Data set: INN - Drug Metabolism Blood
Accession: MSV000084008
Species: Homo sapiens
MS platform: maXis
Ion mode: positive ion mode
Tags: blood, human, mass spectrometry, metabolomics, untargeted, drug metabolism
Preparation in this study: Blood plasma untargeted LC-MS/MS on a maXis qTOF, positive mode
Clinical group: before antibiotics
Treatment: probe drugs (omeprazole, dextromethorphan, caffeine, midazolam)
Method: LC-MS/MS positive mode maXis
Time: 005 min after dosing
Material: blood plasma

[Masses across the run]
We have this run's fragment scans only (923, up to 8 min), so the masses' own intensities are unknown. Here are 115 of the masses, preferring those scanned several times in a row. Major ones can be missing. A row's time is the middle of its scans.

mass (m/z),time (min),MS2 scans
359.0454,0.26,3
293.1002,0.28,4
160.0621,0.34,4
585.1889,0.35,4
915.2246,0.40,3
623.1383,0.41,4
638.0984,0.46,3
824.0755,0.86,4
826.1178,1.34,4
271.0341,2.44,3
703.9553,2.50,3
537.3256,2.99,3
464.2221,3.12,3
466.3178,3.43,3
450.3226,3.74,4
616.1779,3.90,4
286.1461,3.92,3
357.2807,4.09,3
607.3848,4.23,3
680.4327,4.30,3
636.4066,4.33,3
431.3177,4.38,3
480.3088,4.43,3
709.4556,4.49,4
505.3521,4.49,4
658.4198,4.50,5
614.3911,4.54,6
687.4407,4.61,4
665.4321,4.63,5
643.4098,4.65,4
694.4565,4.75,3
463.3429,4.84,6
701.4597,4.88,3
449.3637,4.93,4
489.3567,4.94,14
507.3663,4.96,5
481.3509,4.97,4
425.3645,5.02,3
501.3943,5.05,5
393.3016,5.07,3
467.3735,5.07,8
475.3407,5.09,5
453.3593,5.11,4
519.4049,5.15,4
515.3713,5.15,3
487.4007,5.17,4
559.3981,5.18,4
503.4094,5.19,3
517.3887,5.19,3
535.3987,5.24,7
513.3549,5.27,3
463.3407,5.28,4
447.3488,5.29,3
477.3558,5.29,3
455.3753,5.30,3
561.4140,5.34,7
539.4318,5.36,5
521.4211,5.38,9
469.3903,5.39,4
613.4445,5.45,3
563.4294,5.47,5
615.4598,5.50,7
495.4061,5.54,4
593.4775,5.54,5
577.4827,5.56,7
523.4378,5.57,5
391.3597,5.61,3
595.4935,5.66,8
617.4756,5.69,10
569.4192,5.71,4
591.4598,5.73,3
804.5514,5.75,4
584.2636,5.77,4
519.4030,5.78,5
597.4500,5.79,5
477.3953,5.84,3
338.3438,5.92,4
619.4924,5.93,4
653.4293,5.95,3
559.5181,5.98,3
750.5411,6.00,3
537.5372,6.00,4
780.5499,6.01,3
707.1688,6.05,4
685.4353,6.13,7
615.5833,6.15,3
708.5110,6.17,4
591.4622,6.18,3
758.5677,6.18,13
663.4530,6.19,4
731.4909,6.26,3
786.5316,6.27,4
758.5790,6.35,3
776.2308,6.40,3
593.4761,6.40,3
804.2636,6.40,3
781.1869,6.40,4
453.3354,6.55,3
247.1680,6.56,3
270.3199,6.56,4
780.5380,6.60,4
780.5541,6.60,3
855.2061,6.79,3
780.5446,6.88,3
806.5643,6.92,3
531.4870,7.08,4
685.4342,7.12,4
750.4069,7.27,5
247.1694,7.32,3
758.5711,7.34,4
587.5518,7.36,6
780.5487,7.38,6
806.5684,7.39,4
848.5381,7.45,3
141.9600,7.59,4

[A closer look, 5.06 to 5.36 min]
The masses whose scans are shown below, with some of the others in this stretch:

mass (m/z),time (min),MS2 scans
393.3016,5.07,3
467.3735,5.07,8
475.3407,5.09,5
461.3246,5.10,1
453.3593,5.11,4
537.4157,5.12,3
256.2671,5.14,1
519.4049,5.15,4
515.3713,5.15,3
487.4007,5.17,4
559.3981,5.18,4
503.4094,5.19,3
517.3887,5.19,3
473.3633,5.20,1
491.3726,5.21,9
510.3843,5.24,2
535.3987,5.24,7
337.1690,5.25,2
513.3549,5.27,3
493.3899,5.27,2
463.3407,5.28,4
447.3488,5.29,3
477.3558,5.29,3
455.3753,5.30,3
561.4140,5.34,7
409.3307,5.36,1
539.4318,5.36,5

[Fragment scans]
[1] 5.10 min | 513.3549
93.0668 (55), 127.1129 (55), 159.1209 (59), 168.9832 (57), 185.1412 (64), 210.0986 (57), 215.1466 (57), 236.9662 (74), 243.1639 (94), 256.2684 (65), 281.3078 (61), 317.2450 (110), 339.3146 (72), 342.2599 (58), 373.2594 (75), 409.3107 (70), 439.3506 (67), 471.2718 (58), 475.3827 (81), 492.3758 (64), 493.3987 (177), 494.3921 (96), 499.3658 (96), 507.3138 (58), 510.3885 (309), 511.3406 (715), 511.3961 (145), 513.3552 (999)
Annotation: Ion formula probably C30H50NaO5+. A better scan would help confirm this.

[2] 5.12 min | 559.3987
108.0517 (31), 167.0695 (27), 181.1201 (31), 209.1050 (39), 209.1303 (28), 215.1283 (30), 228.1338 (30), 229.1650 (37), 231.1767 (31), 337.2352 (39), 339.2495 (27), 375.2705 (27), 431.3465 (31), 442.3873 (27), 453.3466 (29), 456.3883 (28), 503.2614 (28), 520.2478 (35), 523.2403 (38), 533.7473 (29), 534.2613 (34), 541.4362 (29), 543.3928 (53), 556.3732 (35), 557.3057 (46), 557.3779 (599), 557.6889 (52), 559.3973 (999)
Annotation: Ion formula probably C32H56NaO6+. Another ion of the same compound would help confirm this.

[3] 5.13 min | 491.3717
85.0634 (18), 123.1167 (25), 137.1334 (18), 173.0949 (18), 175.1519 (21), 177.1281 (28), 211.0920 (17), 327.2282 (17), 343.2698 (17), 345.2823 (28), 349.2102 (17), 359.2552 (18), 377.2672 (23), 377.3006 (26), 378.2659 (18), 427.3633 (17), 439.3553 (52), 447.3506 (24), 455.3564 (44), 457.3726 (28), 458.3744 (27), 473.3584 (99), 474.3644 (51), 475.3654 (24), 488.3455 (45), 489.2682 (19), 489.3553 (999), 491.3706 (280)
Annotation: Ion formula probably C30H51O5+.

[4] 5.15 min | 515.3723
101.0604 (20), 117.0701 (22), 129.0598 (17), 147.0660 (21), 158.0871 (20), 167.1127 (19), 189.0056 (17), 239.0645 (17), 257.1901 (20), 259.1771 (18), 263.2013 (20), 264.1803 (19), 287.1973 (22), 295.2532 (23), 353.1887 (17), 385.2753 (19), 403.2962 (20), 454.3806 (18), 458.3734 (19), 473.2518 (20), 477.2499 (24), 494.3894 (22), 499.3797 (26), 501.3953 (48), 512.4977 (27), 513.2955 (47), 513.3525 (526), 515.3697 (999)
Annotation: Ion formula probably C30H52NaO5+. Another ion of the same compound would help confirm this.

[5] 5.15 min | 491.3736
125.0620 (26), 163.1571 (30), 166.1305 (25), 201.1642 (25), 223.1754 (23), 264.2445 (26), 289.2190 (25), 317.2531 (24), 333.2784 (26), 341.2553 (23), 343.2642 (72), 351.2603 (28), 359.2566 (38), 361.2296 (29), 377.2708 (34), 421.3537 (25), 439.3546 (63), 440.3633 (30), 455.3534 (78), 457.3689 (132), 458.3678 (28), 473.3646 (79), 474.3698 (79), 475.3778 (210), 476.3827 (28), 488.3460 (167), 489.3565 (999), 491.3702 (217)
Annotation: Ion formula probably C30H51O5+.

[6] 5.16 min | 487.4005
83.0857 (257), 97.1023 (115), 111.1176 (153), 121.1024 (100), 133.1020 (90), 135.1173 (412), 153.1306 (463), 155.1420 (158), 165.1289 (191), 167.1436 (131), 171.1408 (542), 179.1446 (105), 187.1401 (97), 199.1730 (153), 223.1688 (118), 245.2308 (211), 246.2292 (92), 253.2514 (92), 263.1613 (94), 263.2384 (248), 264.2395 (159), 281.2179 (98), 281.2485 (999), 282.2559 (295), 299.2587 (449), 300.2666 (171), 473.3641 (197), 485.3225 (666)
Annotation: C28H55O6+; most likely C28H54O6 as [M+H]+. No structure assigned. Estimated probability 0.95. Likely class: Fatty Acyls.
Fragment ions:
- 299.2587: C18H35O3+
- 281.2485: C18H33O2+
- 263.2384: C18H31O+
- 263.1613: C16H23O3+
- 253.2514: C17H33O+
- 223.1688: C14H23O2+
- 179.1446: C12H19O+
- 167.1436: C11H19O+
- 165.1289: C11H17O+
- 155.1420: C10H19O+
- 135.1173: C10H15+
- 133.1020: C10H13+
- 121.1024: C9H13+
- 111.1176: C8H15+
- 97.1023: C7H13+
- 83.0857: C6H11+

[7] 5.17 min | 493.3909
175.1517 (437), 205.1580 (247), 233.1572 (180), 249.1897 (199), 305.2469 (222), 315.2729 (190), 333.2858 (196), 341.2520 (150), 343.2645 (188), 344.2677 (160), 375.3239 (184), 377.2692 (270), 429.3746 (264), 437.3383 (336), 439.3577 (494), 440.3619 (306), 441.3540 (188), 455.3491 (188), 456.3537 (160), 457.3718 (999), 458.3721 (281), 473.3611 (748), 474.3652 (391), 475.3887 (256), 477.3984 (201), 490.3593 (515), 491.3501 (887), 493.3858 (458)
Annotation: Ion formula probably C30H53O5+. A better scan would help confirm this.

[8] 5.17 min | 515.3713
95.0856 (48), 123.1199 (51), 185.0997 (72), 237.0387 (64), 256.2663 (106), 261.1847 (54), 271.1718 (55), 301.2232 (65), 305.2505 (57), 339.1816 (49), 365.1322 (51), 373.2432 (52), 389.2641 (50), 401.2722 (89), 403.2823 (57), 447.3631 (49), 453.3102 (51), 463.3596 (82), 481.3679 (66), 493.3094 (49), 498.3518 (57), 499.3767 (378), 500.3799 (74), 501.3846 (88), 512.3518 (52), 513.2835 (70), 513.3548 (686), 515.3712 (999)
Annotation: Ion formula probably C30H52NaO5+. Another ion of the same compound would help confirm this.

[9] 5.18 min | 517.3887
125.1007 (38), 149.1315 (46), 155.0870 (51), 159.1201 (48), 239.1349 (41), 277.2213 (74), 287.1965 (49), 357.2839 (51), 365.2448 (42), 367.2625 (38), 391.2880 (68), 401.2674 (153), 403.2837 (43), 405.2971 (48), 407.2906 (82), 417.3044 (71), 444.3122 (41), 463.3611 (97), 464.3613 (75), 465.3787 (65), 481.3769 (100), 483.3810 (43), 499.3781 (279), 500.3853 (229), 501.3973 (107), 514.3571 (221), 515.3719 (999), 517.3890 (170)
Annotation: Ion formula probably C32H53O5+. A better scan would help confirm this.

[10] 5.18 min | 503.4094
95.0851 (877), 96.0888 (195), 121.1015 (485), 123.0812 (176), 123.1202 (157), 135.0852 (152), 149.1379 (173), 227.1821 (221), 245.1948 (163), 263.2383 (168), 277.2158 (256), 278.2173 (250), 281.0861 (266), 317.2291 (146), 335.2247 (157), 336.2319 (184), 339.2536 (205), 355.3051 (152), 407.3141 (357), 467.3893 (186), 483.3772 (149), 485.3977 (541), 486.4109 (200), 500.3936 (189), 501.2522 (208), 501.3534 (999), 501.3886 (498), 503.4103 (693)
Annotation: Ion formula probably C32H55O4+.

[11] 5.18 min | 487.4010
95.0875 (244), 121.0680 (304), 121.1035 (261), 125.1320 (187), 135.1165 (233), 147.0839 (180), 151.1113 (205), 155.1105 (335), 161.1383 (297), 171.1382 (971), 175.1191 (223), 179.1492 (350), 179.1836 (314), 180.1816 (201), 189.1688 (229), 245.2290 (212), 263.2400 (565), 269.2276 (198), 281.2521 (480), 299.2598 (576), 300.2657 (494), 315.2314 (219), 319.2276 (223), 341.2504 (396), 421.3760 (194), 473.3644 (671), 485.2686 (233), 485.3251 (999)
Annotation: Ion formula probably C28H55O6+.

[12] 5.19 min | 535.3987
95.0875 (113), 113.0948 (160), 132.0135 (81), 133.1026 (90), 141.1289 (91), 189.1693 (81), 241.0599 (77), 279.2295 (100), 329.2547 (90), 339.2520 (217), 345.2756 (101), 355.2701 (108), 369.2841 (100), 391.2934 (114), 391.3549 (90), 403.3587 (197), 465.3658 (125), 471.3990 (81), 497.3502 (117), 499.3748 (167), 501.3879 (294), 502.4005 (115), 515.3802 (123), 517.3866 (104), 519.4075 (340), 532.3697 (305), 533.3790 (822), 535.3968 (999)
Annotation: Ion formula probably C32H55O6+. A better scan would help confirm this.

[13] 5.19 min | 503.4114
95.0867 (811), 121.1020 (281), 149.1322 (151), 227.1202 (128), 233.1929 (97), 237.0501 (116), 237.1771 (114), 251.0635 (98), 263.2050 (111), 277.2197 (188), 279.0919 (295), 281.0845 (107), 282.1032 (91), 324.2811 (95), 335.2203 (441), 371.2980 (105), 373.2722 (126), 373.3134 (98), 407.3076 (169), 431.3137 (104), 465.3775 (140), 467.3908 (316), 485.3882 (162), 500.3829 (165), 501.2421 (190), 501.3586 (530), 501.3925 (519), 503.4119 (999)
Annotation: The ion is C32H55O4+. A better scan would help confirm this.

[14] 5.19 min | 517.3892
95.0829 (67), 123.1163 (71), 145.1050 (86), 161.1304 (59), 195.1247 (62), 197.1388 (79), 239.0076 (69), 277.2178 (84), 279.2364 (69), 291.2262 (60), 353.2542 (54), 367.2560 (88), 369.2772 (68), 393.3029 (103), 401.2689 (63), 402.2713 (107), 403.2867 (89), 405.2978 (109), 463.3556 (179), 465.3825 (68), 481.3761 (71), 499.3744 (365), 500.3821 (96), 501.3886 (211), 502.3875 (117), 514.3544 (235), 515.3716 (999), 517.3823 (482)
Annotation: Ion formula probably C32H53O5+.

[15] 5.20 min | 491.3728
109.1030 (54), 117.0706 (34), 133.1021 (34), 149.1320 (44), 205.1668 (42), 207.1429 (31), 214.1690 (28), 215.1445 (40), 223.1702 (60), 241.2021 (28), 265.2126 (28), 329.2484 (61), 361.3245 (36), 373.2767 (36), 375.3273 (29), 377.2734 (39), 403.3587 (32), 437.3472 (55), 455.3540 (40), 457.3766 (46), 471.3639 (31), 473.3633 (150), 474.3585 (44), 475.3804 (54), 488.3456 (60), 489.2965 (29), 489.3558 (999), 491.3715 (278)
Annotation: Ion formula probably C30H51O5+.

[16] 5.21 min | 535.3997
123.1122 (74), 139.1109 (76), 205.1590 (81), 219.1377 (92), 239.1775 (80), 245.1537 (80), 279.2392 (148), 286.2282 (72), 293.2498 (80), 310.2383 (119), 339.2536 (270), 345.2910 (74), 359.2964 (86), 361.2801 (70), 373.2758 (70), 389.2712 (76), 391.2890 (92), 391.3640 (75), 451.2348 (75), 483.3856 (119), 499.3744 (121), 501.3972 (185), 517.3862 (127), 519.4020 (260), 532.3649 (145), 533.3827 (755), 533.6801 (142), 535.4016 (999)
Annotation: Ion formula probably C32H55O6+.

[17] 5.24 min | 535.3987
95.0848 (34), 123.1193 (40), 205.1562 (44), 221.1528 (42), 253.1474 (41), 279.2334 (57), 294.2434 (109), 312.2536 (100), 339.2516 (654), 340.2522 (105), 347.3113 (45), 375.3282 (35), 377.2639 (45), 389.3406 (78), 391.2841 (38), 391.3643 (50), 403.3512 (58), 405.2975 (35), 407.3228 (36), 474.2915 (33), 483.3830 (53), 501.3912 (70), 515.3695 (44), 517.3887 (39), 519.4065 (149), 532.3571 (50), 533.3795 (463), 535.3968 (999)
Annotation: Ion formula probably C32H55O6+. A better scan would help confirm this.

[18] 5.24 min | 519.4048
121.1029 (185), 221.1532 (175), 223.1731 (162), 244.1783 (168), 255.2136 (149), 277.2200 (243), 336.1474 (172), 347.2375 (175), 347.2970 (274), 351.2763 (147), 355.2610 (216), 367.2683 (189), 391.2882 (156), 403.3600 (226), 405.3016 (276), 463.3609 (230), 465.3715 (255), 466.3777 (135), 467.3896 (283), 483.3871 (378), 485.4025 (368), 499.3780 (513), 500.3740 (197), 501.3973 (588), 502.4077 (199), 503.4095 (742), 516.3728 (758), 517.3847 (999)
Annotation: Ion formula probably C32H55O5+.

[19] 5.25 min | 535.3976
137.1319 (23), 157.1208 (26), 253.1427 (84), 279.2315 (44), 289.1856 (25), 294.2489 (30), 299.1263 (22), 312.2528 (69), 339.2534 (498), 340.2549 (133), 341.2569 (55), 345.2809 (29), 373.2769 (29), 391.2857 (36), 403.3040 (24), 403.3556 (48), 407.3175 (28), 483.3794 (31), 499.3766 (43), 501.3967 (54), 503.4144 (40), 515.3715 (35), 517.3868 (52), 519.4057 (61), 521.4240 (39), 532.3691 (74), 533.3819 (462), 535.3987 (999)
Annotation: Ion formula probably C32H55O6+. A better scan would help confirm this.

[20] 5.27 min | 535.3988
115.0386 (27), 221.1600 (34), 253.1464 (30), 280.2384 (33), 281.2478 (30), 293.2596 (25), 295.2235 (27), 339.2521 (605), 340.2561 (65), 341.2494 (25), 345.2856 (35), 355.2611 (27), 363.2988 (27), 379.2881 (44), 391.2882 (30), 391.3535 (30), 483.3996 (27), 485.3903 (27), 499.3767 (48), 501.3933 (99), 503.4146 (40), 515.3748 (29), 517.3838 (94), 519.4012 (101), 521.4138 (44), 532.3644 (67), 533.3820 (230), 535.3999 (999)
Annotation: Ion formula probably C32H55O6+. A better scan would help confirm this. Estimated probability 0.75.
Fragment ions:
- 535.3999: C32H55O6+ precursor
- 517.3838: C32H53O5+ (H2O lost)
- 499.3767: C32H51O4+ (2 H2O lost)
- 391.3535: C26H47O2+
- 391.2882: C24H39O4+
- 379.2881: C23H39O4+
- 339.2521: C20H35O4+
- 295.2235: C18H31O3+
- 281.2478: C18H33O2+
- 253.1464: C14H21O4+
- 115.0386: C5H7O3+

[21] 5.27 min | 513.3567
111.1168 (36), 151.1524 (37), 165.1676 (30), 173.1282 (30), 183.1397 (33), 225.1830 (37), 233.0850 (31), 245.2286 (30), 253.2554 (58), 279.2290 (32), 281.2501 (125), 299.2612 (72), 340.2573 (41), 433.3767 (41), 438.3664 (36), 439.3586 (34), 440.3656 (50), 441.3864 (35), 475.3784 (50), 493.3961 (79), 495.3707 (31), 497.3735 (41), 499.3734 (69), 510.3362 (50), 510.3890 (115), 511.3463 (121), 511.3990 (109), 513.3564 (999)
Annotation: Ion formula probably C30H50NaO5+. A better scan would help confirm this.

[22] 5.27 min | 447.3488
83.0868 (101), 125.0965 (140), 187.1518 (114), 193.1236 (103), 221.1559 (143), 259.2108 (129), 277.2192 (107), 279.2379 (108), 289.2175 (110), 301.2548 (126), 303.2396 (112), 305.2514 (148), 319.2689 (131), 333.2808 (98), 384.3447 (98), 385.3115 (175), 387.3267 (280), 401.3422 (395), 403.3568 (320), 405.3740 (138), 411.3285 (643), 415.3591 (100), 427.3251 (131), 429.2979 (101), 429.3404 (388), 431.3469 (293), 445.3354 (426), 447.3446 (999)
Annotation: Ion formula probably C28H47O4+. Estimated probability 0.68.
Fragment ions:
- 447.3446: C28H47O4+ precursor
- 429.3404: C28H45O3+ (H2O lost)
- 411.3285: C28H43O2+ (2 H2O lost)
- 403.3568: C27H47O2+ (CO2 lost)
- 401.3422: C27H45O2+ (CH2O2 lost)
- 387.3267: C26H43O2+ (C2H4O2 lost)
- 385.3115: C26H41O2+ (C2H6O2 lost)
- 333.2808: C22H37O2+
- 301.2548: C21H33O+
- 289.2175: C19H29O2+
- 277.2192: C18H29O2+
- 221.1559: C14H21O2+
- 193.1236: C12H17O2+
- 125.0965: C8H13O+
- 83.0868: C6H11+

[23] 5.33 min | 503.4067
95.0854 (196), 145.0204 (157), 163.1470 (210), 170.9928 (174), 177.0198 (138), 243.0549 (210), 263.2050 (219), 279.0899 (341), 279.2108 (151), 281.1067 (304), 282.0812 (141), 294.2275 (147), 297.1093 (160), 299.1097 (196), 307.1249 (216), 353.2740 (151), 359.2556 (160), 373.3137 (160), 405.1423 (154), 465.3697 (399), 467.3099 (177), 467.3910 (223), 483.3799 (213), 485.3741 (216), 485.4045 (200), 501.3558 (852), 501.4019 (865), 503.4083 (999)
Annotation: Ion formula probably C32H55O4+. A better scan would help confirm this.

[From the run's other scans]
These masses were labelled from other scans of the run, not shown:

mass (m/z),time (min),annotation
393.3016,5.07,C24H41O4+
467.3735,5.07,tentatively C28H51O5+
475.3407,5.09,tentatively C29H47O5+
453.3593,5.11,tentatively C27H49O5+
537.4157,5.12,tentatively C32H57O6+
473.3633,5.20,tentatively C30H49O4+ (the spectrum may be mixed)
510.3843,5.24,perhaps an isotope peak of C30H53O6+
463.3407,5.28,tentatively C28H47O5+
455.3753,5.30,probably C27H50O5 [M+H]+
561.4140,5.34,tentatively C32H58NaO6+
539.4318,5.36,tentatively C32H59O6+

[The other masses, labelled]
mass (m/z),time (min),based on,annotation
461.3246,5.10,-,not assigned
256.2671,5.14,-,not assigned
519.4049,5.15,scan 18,tentatively C32H55O5+
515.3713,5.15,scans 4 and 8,tentatively C30H52NaO5+
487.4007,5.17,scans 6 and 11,probably C28H54O6 [M+H]+
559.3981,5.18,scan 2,tentatively C32H56NaO6+
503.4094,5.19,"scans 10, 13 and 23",tentatively C32H55O4+
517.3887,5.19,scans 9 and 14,tentatively C32H53O5+
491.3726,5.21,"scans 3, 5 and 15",tentatively C30H51O5+
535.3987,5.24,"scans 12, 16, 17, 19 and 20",tentatively C32H55O6+
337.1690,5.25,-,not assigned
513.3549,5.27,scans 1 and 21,tentatively C30H50NaO5+
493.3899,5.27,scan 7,tentatively C30H53O5+
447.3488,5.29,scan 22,tentatively C28H47O4+
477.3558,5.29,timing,probably [M+Na]+ of the molecule that gives 455.3753 (C27H50O5)
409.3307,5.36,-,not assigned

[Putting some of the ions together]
- At 5.30 min, 2 masses probably come from one molecule, C27H50O5: 455.3753 [M+H]+ and 477.3558 [M+Na]+.